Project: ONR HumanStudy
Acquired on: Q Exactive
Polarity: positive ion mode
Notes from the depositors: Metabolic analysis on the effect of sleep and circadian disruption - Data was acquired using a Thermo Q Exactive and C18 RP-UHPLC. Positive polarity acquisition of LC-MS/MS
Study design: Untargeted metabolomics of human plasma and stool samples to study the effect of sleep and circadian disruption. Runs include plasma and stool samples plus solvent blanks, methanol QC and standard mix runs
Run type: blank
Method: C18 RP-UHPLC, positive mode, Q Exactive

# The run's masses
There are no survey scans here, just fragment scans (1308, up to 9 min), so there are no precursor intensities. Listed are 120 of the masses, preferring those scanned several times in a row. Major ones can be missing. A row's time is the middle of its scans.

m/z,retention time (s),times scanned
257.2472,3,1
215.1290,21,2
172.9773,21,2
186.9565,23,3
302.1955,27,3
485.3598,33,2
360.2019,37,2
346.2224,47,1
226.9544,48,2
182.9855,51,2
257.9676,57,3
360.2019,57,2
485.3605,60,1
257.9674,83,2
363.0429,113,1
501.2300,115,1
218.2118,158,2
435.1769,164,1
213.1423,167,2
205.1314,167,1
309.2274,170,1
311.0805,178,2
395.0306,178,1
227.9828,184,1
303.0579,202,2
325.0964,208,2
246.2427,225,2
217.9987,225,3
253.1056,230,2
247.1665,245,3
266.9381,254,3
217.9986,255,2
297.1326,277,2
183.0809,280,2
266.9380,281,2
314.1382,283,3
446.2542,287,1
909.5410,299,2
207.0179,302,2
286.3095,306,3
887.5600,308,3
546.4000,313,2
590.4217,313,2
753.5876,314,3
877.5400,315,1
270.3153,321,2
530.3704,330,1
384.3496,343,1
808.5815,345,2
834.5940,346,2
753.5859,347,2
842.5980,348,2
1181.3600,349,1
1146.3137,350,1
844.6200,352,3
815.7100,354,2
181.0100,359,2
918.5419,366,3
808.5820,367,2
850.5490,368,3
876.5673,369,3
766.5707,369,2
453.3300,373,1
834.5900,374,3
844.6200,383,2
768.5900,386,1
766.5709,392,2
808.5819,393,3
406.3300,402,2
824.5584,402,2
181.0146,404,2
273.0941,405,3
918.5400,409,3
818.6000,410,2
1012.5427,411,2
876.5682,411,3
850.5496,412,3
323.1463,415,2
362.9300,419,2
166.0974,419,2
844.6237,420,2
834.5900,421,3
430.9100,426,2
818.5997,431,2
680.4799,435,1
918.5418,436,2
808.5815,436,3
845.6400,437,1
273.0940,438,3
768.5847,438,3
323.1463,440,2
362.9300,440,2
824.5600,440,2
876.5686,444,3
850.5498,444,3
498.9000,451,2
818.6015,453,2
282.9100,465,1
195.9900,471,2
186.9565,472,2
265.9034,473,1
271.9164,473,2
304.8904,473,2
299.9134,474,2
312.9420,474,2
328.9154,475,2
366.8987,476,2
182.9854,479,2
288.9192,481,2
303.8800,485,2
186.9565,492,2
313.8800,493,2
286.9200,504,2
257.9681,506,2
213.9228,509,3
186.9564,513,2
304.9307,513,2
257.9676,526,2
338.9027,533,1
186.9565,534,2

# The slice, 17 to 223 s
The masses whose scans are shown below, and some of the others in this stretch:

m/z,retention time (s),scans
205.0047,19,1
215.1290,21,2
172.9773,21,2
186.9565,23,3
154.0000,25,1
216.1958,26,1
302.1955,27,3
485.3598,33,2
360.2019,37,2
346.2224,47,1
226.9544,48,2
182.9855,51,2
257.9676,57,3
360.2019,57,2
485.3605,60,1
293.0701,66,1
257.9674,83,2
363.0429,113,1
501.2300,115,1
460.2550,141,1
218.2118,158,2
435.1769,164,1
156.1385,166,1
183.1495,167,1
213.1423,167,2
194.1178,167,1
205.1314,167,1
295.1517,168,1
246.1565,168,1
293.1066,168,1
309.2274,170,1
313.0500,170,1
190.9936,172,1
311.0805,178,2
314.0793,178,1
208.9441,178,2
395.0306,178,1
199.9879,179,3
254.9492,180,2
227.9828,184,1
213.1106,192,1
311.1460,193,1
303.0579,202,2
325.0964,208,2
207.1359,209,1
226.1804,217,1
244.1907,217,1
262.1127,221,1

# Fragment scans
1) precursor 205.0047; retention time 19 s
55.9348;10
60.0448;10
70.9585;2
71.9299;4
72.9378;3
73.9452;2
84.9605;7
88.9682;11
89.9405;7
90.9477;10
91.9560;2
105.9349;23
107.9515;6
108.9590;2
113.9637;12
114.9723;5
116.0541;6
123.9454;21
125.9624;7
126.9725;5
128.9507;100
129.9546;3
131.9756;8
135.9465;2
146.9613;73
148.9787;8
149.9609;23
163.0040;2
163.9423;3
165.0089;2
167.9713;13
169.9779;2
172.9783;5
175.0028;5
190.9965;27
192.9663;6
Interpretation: Reads as inorganic or metal-containing ion.

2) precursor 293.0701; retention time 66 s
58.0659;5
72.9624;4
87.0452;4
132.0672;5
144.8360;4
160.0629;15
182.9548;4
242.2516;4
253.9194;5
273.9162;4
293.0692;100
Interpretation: Tentative formulas, best first: C12H13N4O3S+, score 0.30. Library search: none.

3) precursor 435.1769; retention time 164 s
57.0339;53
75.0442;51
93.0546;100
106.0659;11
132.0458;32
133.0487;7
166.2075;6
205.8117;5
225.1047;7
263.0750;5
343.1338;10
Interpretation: Ion formula probably C21H27N2O8+.
Peaks: 57.0339: C3H5O+; 75.0442: C3H7O2+; 93.0546: C3H9O3+; 106.0659: C7H8N+; 263.0750: C10H15O8+
Structure candidates for C21H26N2O8 [M+H]+, most likely first: O=C(Nc1ccc(Cc2ccc(NC(=O)OCC(O)CO)cc2)cc1)OCC(O)CO (in silico) 18%; not listed 82%

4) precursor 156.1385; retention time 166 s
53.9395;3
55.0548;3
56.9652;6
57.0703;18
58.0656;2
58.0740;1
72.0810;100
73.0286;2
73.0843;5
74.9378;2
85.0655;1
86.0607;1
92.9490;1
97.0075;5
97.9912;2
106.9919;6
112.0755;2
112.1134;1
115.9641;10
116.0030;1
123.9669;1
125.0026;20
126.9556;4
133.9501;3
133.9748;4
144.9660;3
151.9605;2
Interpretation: Ion C9H18NO+, likely [M+H]+ of C9H17NO; structure open.
Peaks: 57.0703: C4H9+ (C5H9NO lost); 72.0810: C4H10N+ (C5H8O lost)

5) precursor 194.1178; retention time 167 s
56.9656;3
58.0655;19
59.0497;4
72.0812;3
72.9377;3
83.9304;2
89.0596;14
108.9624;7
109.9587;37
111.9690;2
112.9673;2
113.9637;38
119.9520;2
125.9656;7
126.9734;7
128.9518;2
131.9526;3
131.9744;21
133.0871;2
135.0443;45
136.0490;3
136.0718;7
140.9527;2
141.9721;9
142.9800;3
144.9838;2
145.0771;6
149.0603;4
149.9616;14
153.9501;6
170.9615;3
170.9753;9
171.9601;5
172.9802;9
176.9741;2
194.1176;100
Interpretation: Ion formula probably C11H16NO2+.

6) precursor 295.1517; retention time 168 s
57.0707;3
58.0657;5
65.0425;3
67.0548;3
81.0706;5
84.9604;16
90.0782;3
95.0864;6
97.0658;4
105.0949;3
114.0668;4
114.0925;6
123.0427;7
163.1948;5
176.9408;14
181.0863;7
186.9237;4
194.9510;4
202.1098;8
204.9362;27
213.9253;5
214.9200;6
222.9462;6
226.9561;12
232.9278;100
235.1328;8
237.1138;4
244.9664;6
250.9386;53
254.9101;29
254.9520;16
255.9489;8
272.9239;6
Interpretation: Reads as inorganic or metal-containing ion.

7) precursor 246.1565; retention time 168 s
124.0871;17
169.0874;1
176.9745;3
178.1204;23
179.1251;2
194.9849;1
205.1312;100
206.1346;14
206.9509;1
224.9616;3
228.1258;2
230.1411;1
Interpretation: Ion formula probably C12H21N3NaO+. This ion alone may not settle the call.
Peaks: 124.0871: C6H10N3+; 178.1204: C9H17NNaO+ (C3H4N2 lost); 205.1312: C10H18N2NaO+ (C2H3N lost)

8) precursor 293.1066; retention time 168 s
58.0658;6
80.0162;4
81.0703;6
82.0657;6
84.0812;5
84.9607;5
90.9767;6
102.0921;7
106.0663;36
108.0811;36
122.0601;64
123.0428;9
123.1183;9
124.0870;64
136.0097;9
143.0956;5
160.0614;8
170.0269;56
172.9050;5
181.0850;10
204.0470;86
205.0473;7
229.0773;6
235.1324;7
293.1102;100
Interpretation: Tentative formulas, best first: C13H17N4O2S+, score 0.48. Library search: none. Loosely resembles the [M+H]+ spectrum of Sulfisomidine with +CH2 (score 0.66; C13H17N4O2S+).

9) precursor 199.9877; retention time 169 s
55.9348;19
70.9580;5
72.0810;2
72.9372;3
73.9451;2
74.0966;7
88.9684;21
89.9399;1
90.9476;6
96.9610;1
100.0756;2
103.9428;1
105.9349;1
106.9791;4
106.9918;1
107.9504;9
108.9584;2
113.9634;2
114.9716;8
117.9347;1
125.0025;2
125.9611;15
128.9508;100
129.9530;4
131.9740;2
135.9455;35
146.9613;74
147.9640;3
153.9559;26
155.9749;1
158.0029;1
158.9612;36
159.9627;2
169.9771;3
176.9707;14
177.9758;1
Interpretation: Reads as inorganic or metal-containing ion.

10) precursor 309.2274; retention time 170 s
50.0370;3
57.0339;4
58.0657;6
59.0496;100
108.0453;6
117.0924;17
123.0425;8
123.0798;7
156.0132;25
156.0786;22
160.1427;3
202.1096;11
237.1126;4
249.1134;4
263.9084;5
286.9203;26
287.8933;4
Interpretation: [M+H]+ of C15H32O6; best candidate, uncertain: PPG (5), CC(O)COC(C)COC(C)COC(C)COC(C)CO. A better scan would help confirm this.
Peaks: 59.0496: C3H7O+; 123.0798: C8H11O+
Structure candidates for C15H32O6 [M+H]+, most likely first: PPG (5), CC(O)COC(C)COC(C)COC(C)COC(C)CO 55%; CC(O)COCC(C)OC(C)COCC(C)OC(C)CO 3%; not listed 42%

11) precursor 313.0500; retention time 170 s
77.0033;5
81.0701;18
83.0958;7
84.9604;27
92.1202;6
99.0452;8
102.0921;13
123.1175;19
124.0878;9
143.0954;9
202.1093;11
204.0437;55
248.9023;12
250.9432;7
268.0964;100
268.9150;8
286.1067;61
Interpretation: Ion formula probably C12H14ClN4O2S+. A better scan would help confirm this. Much of the strong signal is not assigned to this ion.

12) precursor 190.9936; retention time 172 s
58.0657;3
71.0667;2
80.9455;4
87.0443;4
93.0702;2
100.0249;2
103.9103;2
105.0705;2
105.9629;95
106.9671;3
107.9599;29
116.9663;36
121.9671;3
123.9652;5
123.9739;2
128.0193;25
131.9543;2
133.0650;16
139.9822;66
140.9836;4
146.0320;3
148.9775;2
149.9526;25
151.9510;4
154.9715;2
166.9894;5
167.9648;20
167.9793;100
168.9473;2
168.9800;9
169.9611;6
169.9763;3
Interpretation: Reads as inorganic or metal-containing ion.

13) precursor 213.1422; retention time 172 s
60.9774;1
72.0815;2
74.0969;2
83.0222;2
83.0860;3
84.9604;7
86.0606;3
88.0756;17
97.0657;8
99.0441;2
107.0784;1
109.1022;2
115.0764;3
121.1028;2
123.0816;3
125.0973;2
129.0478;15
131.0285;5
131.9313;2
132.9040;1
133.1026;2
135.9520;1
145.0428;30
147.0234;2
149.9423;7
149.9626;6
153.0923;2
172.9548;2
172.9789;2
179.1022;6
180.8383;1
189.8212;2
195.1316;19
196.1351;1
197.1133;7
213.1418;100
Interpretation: Losses from the precursor: H2O to 195.1316. No confident formula. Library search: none.

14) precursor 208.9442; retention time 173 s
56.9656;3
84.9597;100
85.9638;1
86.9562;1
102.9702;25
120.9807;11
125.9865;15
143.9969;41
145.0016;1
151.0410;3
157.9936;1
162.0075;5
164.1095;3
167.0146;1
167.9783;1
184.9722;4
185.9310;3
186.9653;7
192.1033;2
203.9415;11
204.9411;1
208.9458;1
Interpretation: Reads as inorganic or metal-containing ion.

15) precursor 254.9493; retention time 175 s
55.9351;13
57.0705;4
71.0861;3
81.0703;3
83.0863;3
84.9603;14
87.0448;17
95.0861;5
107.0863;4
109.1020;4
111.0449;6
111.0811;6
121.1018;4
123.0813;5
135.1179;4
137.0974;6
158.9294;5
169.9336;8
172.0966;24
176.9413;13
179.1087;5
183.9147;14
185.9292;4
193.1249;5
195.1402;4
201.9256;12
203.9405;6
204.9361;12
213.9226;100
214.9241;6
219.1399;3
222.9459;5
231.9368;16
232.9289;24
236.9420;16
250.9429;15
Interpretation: Reads as inorganic or metal-containing ion. A better scan would help confirm this.

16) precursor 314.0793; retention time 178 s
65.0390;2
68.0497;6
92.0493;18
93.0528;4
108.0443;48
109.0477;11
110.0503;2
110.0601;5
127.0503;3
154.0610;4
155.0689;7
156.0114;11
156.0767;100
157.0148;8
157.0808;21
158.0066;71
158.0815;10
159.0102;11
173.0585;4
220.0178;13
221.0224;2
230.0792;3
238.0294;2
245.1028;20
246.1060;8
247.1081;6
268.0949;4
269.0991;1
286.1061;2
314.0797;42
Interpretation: No confident formula. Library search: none.

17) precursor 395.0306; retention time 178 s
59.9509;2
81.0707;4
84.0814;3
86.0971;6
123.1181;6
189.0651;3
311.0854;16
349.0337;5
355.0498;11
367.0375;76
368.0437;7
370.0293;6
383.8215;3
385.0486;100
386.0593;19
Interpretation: Losses from the precursor: CO to 367.0375. No confident formula. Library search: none.

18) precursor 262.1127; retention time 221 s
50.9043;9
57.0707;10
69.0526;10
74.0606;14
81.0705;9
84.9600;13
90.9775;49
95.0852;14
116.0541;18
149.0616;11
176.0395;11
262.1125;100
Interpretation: Losses from the precursor: C6H10O4 to 116.0541. No confident formula. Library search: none.

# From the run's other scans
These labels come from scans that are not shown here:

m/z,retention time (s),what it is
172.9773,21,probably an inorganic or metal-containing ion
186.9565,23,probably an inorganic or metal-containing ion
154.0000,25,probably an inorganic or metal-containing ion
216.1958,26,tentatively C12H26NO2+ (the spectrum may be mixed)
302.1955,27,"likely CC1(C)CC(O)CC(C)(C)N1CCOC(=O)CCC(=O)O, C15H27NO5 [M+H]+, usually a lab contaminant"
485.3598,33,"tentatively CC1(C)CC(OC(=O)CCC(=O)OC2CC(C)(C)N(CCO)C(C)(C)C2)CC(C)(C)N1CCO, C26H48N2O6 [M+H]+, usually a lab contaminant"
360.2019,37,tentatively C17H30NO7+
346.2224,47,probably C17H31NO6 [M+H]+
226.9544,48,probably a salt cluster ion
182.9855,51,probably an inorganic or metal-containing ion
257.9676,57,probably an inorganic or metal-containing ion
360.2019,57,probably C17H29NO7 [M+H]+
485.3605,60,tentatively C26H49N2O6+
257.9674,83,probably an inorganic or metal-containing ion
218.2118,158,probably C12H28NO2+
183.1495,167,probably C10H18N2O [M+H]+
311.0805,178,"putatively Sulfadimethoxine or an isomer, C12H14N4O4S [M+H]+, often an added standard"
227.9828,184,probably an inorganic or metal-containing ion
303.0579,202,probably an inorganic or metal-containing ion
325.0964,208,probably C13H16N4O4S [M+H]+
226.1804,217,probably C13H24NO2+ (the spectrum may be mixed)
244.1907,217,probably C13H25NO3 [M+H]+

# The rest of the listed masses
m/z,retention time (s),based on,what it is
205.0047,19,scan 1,probably an inorganic or metal-containing ion
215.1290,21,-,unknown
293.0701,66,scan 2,unknown
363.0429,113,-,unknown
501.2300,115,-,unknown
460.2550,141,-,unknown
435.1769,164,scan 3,tentatively C21H27N2O8+
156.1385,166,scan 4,probably C9H17NO [M+H]+
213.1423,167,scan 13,unknown
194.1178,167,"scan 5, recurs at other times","tentatively C11H16NO2+ (perhaps background, or a peak's tail)"
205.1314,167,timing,probably [M+Na]+ of the molecule that gives 183.1495 (C10H18N2O)
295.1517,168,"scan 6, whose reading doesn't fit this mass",unknown
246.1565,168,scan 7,tentatively C12H21N3NaO+
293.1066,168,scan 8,unknown
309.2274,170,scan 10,"tentatively PPG (5), C15H32O6 [M+H]+, usually a lab contaminant"
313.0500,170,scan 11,tentatively C12H14ClN4O2S+ (the spectrum may be mixed)
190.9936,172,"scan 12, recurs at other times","probably an inorganic or metal-containing ion (perhaps background, or a peak's tail)"
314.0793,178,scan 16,unknown
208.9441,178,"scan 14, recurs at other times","probably an inorganic or metal-containing ion (perhaps background, or a peak's tail)"
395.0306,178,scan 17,unknown
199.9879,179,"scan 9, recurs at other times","probably an inorganic or metal-containing ion (perhaps background, or a peak's tail)"
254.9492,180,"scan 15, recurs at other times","probably an inorganic or metal-containing ion (perhaps background, or a peak's tail)"
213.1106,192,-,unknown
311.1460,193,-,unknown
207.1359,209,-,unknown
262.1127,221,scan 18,unknown

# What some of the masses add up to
- At 167 s, 2 masses probably come from one molecule, C10H18N2O: 183.1495 [M+H]+ and 205.1314 [M+Na]+.